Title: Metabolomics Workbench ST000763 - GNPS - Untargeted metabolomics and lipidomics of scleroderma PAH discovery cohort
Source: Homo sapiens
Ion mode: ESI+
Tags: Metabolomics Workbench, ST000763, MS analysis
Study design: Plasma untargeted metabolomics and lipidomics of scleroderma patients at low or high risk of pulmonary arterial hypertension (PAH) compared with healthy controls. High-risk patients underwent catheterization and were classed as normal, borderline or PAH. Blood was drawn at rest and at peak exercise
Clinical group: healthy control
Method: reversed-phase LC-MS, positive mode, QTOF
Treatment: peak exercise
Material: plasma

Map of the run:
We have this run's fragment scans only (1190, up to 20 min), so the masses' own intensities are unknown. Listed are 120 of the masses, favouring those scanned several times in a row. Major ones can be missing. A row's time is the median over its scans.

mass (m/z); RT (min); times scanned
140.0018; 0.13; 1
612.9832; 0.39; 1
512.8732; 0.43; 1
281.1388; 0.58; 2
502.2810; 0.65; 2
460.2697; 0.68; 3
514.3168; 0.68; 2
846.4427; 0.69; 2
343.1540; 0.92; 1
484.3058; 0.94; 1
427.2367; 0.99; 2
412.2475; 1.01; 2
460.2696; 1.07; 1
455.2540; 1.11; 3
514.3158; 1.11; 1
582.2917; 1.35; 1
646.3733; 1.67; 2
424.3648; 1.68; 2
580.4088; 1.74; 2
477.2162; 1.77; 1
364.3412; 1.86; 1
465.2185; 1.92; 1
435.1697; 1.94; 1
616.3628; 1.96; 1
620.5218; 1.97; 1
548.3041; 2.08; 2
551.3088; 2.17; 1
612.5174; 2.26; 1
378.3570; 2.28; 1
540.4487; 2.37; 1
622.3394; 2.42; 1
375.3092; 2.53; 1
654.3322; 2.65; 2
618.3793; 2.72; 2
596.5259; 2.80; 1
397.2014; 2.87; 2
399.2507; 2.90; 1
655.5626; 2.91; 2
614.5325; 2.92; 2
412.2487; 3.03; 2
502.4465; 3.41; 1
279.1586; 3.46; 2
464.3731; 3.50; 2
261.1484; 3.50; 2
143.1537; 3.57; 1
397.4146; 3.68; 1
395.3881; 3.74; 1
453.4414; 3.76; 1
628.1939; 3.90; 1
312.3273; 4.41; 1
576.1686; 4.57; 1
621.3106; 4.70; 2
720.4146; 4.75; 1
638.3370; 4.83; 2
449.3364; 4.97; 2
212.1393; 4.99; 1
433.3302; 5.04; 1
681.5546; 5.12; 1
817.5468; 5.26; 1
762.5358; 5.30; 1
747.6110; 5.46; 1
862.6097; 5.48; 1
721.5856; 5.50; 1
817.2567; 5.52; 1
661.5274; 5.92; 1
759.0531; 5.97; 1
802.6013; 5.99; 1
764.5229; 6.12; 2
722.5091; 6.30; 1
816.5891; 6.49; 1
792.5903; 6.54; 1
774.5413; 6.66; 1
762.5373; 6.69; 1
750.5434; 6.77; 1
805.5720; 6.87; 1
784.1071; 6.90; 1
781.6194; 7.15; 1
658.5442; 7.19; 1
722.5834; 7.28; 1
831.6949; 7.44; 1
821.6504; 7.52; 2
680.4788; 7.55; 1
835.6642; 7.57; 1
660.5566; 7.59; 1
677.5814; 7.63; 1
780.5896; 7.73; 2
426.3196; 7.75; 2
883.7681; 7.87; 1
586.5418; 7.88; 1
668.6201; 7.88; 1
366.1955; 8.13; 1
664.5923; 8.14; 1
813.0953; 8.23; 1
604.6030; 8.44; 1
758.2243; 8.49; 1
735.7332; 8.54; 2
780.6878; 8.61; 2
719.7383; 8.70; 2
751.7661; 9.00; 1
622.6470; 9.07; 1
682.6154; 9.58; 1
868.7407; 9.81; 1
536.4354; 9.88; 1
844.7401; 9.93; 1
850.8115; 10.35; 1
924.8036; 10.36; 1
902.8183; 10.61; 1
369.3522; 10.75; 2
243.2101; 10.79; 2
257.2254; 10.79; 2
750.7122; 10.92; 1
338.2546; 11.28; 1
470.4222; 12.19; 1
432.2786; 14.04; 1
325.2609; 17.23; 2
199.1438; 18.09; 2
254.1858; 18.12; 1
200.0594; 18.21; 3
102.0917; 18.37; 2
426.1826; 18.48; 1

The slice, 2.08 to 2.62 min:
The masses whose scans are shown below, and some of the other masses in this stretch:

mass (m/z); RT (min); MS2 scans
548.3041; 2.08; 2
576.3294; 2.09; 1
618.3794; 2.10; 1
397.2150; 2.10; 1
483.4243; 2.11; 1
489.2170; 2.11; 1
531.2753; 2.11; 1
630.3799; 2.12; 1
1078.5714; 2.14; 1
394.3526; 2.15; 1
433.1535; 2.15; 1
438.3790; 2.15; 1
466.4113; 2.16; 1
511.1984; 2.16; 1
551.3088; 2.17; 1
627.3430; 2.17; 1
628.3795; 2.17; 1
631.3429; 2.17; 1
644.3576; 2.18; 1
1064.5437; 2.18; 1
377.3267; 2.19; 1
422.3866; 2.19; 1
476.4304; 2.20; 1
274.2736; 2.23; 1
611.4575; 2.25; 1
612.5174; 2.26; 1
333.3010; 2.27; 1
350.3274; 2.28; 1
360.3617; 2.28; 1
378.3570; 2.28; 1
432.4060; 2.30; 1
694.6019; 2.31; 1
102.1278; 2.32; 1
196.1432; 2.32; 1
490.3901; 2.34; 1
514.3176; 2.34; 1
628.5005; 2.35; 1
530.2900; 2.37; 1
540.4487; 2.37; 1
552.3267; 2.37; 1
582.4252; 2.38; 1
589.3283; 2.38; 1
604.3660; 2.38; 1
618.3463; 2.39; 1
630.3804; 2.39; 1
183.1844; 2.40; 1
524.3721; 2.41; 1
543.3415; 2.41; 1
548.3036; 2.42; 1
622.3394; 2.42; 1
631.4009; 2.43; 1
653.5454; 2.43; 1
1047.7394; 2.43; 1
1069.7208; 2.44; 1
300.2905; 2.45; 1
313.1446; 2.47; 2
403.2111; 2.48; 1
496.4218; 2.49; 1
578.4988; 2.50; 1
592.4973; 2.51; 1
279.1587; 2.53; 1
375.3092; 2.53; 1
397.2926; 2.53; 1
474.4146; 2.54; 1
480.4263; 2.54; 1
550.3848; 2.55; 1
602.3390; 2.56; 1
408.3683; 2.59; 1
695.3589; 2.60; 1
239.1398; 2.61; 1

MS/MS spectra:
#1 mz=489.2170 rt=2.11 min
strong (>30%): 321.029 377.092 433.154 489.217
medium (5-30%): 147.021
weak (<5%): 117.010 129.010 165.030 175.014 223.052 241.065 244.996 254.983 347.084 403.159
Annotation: Best ion formula, uncertain: C23H39O7P2+. This ion alone may not settle the call. (p = 0.78).
Fragment ions:
147.021 = C5H8O3P+
321.029 = C11H15O7P2+
377.092 = C15H23O7P2+
433.154 = C19H31O7P2+
489.217 = C23H39O7P2+ (precursor)

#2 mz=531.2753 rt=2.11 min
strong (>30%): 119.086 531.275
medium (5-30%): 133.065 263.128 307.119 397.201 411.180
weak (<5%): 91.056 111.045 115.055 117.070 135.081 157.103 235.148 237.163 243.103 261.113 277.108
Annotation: Best ion formula, uncertain: C33H39O6+. This ion alone may not settle the call. (p = 0.86).
Fragment ions:
119.086 = C9H11+
133.065 = C9H9O+
235.148 = C18H19+
263.128 = C15H19O4+
307.119 = C16H19O6+
397.201 = C24H29O5+
411.180 = C24H27O6+
531.275 = C33H39O6+ (precursor)

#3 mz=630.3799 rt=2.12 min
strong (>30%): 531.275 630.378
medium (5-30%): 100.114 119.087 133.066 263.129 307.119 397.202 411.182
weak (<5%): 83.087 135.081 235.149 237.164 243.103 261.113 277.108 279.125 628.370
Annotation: Ranked ion formulas (unconfirmed): C39H52NO6+ 0.12. Fragments with one fitting formula: 119.087 C9H11+, 100.114 C6H14N+.

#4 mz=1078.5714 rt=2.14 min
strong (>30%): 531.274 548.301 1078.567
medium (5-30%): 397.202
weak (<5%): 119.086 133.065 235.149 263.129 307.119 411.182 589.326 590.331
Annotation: Best ion formula, uncertain: C66H80NO12+. This ion alone may not settle the call. Much of the strong signal is not assigned to this ion.

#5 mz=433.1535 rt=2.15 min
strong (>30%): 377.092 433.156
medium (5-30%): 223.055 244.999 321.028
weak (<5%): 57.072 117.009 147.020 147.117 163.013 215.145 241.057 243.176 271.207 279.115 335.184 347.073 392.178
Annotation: Best ion formula, uncertain: C19H31O7P2+. (p = 0.54).
Possible structures for C19H30O7P2 [M+H]+ (probability):
CC(C)(C)c1ccc(OP2(=O)OCC3(COP(=O)(O)C3)CO2)c(C(C)(C)C)c1 (in silico), p=0.16
not listed, p=0.84
Fragment ions:
147.020 = C5H8O3P+
147.117 = C11H15+
215.145 = C15H19O+
244.999 = C5H11O7P2+
321.028 = C11H15O7P2+
377.092 = C15H23O7P2+
433.156 = C19H31O7P2+ (precursor)

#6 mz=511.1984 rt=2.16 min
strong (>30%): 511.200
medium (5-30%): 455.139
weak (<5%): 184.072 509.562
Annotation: C23H38NaO7P2+; most likely C23H38O7P2 as [M+Na]+. No structure assigned. This ion alone may not settle the call. (p = 0.75).
Fragment ions:
455.139 = C19H30NaO7P2+
511.200 = C23H38NaO7P2+ (precursor)

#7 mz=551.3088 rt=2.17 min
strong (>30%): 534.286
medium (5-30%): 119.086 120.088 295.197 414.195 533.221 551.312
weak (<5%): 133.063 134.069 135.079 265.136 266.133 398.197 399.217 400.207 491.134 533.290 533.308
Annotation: Mass differences fit NH3 to 534.286. Fragments with one fitting formula: 119.086 C9H11+.

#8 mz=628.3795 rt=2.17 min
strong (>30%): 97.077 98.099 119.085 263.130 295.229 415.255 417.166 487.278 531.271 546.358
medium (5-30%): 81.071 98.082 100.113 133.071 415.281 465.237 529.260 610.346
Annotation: Fragments with one fitting formula: 100.113 C6H14N+, 97.077 C5H9N2+, 81.071 C6H9+.

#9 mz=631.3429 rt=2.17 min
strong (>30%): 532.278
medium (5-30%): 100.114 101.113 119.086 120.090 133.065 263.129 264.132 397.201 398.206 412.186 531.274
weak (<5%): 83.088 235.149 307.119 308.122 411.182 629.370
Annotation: Fragments with one fitting formula: 119.086 C9H11+, 100.114 C6H14N+.

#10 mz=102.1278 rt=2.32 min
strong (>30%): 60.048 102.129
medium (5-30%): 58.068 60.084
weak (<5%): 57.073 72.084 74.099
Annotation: Best ion formula, uncertain: C6H16N+.

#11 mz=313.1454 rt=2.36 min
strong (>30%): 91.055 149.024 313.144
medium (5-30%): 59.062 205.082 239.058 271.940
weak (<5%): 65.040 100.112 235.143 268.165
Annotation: [M+H]+ of C19H20O4; probably Benzyl butyl phthalate, CCCCOC(=O)c1ccccc1C(=O)OCc1ccccc1 or a near isomer. (p = 0.80). Likely class: Benzene and substituted derivatives.
Possible structures for C19H20O4 [M+H]+ (probability):
Benzyl butyl phthalate, CCCCOC(=O)c1ccccc1C(=O)OCc1ccccc1, p=0.44
not listed, p=0.56
Fragment ions:
65.040 = C5H5+
91.055 = C7H7+
149.024 = C8H5O3+
313.144 = C19H21O4+ (precursor)

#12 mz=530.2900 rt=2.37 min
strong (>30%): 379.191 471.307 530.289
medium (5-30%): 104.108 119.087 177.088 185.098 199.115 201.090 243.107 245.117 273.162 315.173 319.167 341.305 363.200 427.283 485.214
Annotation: Best ion formula, uncertain: C33H40NO5+. This ion alone may not settle the call.

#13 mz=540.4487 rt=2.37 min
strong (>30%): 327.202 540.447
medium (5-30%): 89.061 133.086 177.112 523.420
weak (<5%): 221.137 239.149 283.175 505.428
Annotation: C28H62NO8+; most likely C28H58O8 as [M+NH4]+. No structure assigned. (p = 0.87).
Possible structures for C28H58O8 [M+NH4]+ (probability):
CCCCCCCCCCCCCCOCCOCCOCCOCCOCCOCCOCCO, p=0.26
CCCCCCCCCCCCC(C)OCCOCCOCCOCCOCCOCCOCCO (in silico), p=0.06
not listed, p=0.68
Fragment ions:
327.202 = C14H31O8+
523.420 = C28H59O8+
540.447 = C28H62NO8+ (precursor)

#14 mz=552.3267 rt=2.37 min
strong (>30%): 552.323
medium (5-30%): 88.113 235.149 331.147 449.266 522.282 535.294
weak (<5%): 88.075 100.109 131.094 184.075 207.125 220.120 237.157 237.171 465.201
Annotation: Fragments with one fitting formula: 88.113 C5H14N+, 88.075 C4H10NO+.

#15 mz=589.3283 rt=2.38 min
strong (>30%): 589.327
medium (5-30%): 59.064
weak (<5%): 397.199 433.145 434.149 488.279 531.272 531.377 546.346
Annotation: Best ion formula, uncertain: C35H45N2O6+. This ion alone may not settle the call.

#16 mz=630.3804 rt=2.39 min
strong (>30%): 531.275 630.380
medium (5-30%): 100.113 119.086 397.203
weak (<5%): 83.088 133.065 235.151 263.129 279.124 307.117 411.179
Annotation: Ranked ion formulas (unconfirmed): C39H52NO6+ 0.14. Fragments with one fitting formula: 119.086 C9H11+, 100.113 C6H14N+.

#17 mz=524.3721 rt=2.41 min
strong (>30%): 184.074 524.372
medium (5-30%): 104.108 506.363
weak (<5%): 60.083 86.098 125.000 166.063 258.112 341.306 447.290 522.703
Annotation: LPC 18:0, C26H54NO7P, [M+H]+; lysophosphatidylcholine by its class-specific fragments. Branching and the place of the chain on the backbone are not determined.
Fragment ions:
86.098 = C5H12N+
104.108 = C5H14NO+
125.000 = C2H6O4P+
184.074 = C5H15NO4P+
341.306 = C21H41O3+
506.363 = C26H53NO6P+
524.372 = C26H55NO7P+ (precursor)

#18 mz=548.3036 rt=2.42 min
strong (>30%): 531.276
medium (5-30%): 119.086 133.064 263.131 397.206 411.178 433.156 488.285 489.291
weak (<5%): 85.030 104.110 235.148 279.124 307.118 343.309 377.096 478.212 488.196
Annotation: Best ion formula, uncertain: C33H42NO6+. (p = 0.90).
Fragment ions:
119.086 = C9H11+
133.064 = C9H9O+
235.148 = C18H19+
279.124 = C15H19O5+
307.118 = C16H19O6+
411.178 = C24H27O6+
531.276 = C33H39O6+

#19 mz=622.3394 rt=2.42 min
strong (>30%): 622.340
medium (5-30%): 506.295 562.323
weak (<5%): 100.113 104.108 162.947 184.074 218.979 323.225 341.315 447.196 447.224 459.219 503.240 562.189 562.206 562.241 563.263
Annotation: Fragments with one fitting formula: 104.108 C5H14NO+, 100.113 C6H14N+. Commonly read as 104.108 (choline), though other structures fit.

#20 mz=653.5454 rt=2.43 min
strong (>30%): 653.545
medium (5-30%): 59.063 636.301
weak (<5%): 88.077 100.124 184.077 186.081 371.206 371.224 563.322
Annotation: Best ion formula, uncertain: C38H73N2O6+. This ion alone may not settle the call.

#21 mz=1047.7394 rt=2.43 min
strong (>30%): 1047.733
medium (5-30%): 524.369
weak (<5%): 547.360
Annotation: Appears at about the same time as scan 17, and together they fit one molecule, C26H54NO7P, as [M+H]+ there and [2M+H]+ here. That would make the ion C52H109N2O14P2+.

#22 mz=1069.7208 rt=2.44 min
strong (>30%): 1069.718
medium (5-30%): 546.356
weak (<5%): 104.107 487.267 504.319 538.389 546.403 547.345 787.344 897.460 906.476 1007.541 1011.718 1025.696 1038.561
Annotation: Appears at about the same time as scan 17, and together they fit one molecule, C26H54NO7P, as [M+H]+ there and [2M+Na]+ here. The ion is then C52H108N2NaO14P2+.

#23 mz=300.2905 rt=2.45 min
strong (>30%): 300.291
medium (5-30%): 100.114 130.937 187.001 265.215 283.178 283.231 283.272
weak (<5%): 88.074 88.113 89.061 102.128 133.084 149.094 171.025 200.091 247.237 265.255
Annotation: Best ion formula, uncertain: C18H38NO2+.

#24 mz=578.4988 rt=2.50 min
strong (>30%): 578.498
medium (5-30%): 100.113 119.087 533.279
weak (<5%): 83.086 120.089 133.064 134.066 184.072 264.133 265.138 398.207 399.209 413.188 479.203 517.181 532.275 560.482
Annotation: Fragments with one fitting formula: 119.087 C9H11+, 100.113 C6H14N+, 83.086 C6H11+.

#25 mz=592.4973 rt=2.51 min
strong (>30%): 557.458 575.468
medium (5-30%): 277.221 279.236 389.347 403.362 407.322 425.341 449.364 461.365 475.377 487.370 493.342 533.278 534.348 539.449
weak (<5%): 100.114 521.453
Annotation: C36H66NO5+; most likely C36H62O5 as [M+NH4]+. No structure assigned. (p = 0.89).
Fragment ions:
449.364 = C28H49O4+
461.365 = C29H49O4+
475.377 = C30H51O4+
521.453 = C33H61O4+
539.449 = C36H59O3+
557.458 = C36H61O4+
575.468 = C36H63O5+

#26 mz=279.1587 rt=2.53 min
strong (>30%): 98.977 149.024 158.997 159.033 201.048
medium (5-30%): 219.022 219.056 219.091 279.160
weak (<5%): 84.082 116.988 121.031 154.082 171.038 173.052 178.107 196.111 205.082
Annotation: Probably not a sample metabolite as such: calcium adduct ion, CaC10H27N2O4+. (p = 0.73)

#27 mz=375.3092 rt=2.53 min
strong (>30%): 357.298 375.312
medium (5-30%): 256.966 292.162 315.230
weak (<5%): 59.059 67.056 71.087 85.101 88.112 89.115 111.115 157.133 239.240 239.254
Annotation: Ranked ion formulas (unconfirmed): C21H43O5+ 0.91. The first would be C21H42O5 as [M+H]+. Mass differences fit H2O to 357.298.

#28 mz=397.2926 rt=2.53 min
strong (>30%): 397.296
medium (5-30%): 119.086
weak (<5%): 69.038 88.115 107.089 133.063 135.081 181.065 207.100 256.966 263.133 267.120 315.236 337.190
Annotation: C21H42NaO5+; most likely C21H42O5 as [M+Na]+. No structure assigned. This ion alone may not settle the call. (p = 0.92).
Fragment ions:
119.086 = C9H11+
135.081 = C9H11O+
397.296 = C21H42NaO5+ (precursor)

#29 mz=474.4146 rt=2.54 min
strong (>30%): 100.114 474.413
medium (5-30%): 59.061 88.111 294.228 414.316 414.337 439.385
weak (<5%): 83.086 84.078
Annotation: Ranked ion formulas (unconfirmed): C27H56NO5+ 0.38. Fragments with one fitting formula: 100.114 C6H14N+, 88.111 C5H14N+, 59.061 C2H7N2+.

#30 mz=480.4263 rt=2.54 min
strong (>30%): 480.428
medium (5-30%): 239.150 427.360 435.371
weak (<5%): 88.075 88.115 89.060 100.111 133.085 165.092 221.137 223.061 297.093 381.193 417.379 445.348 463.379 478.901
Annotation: Mass differences fit C2H7N to 435.371. Fragments with one fitting formula: 100.111 C6H14N+, 89.060 C4H9O2+, 88.075 C4H10NO+.

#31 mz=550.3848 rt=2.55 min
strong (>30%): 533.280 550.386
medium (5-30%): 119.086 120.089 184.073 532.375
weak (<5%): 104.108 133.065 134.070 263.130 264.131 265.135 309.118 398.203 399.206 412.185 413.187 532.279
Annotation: The ion is C28H57NO7P+.

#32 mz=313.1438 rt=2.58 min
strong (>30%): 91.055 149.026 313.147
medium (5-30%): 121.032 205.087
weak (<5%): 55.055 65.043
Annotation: The ion is C19H21O4+.

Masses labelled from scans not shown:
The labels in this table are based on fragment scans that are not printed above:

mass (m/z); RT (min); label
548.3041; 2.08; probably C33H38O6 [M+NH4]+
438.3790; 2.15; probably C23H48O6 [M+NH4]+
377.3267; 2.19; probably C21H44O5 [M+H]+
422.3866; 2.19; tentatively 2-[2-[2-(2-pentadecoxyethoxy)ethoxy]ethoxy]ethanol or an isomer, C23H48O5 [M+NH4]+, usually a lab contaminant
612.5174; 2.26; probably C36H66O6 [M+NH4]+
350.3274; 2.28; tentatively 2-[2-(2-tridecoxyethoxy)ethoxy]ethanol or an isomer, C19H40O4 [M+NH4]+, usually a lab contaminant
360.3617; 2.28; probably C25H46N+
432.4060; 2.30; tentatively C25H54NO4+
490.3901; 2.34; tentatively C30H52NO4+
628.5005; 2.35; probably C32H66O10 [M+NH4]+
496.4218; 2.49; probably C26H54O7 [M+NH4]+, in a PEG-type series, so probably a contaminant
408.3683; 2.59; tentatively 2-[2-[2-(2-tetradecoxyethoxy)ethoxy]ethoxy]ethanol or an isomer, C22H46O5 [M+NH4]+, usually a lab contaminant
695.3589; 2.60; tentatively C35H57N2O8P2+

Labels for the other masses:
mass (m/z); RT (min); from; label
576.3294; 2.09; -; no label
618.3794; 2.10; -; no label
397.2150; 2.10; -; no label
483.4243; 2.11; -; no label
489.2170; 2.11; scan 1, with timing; probably [M+H]+ of the molecule that gives 511.1984 (C23H38O7P2)
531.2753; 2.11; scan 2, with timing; probably [M+H]+ of the molecule that gives 548.3041 (C33H38O6)
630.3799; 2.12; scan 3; no label
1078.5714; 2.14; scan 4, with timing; probably [2M+NH4]+ of the molecule that gives 548.3041 (C33H38O6)
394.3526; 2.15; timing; probably [M+NH4]+ of the molecule that gives 377.3267 (C21H44O5)
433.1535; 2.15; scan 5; tentatively C19H31O7P2+
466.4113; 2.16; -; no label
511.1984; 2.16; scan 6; probably C23H38O7P2 [M+Na]+
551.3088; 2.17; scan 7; no label
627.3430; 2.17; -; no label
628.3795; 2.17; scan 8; no label
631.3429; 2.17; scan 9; no label
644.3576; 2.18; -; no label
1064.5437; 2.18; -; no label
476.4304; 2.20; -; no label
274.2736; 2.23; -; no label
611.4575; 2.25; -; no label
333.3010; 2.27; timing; probably [M+H]+ of the molecule that gives 350.3274 (tentatively 2-[2-(2-tridecoxyethoxy)ethoxy]ethanol or an isomer), usually a lab contaminant
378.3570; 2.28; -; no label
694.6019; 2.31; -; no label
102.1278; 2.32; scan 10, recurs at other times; tentatively C6H16N+ (perhaps background, or a peak's tail)
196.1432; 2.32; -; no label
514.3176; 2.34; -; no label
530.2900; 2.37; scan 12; tentatively C33H40NO5+
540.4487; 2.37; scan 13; probably C28H58O8 [M+NH4]+, in a PEG-type series, so probably a contaminant
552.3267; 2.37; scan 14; no label
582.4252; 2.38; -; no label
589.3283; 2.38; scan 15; tentatively C35H45N2O6+
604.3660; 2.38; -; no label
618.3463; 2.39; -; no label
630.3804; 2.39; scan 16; no label
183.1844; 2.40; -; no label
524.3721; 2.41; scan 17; LPC 18:0, C26H54NO7P [M+H]+
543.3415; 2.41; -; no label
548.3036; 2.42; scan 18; tentatively C33H42NO6+
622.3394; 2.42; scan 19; no label
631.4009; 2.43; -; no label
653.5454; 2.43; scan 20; tentatively C38H73N2O6+
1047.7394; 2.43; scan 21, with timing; probably [2M+H]+ of the molecule that gives 524.3721 (LPC 18:0)
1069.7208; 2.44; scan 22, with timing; probably [2M+Na]+ of the molecule that gives 524.3721 (LPC 18:0)
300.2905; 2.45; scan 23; tentatively C18H38NO2+
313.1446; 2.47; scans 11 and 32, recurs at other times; likely Benzyl butyl phthalate or an isomer, C19H20O4 [M+H]+, usually a lab contaminant (perhaps background, or a peak's tail)
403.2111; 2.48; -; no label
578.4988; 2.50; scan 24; no label
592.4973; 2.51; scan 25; probably C36H62O5 [M+NH4]+
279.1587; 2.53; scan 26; probably a calcium adduct ion
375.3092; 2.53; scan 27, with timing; probably [M+H]+ of the molecule that gives 397.2926 (C21H42O5)
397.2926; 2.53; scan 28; probably C21H42O5 [M+Na]+
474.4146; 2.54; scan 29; no label
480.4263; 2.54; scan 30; no label
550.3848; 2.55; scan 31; probably C28H57NO7P+
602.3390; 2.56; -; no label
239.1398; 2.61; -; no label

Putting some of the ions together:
- At 2.08 min, 3 masses probably come from one molecule, C33H38O6: 548.3041 [M+NH4]+, 531.2753 [M+H]+ and 1078.5714 [2M+NH4]+.
- At 2.16 min, 2 masses probably come from one molecule, C23H38O7P2: 511.1984 [M+Na]+ and 489.2170 [M+H]+.
- At 2.19 min, 2 masses probably come from one molecule, C21H44O5: 377.3267 [M+H]+ and 394.3526 [M+NH4]+.
- At 2.28 min, 2 masses probably come from one molecule, tentatively 2-[2-(2-tridecoxyethoxy)ethoxy]ethanol or an isomer (C19H40O4), usually a lab contaminant: 350.3274 [M+NH4]+ and 333.3010 [M+H]+.
- At 2.41 min, 3 masses probably come from one molecule, LPC 18:0 (C26H54NO7P): 524.3721 [M+H]+, 1047.7394 [2M+H]+ and 1069.7208 [2M+Na]+.
- At 2.53 min, 2 masses probably come from one molecule, C21H42O5: 397.2926 [M+Na]+ and 375.3092 [M+H]+.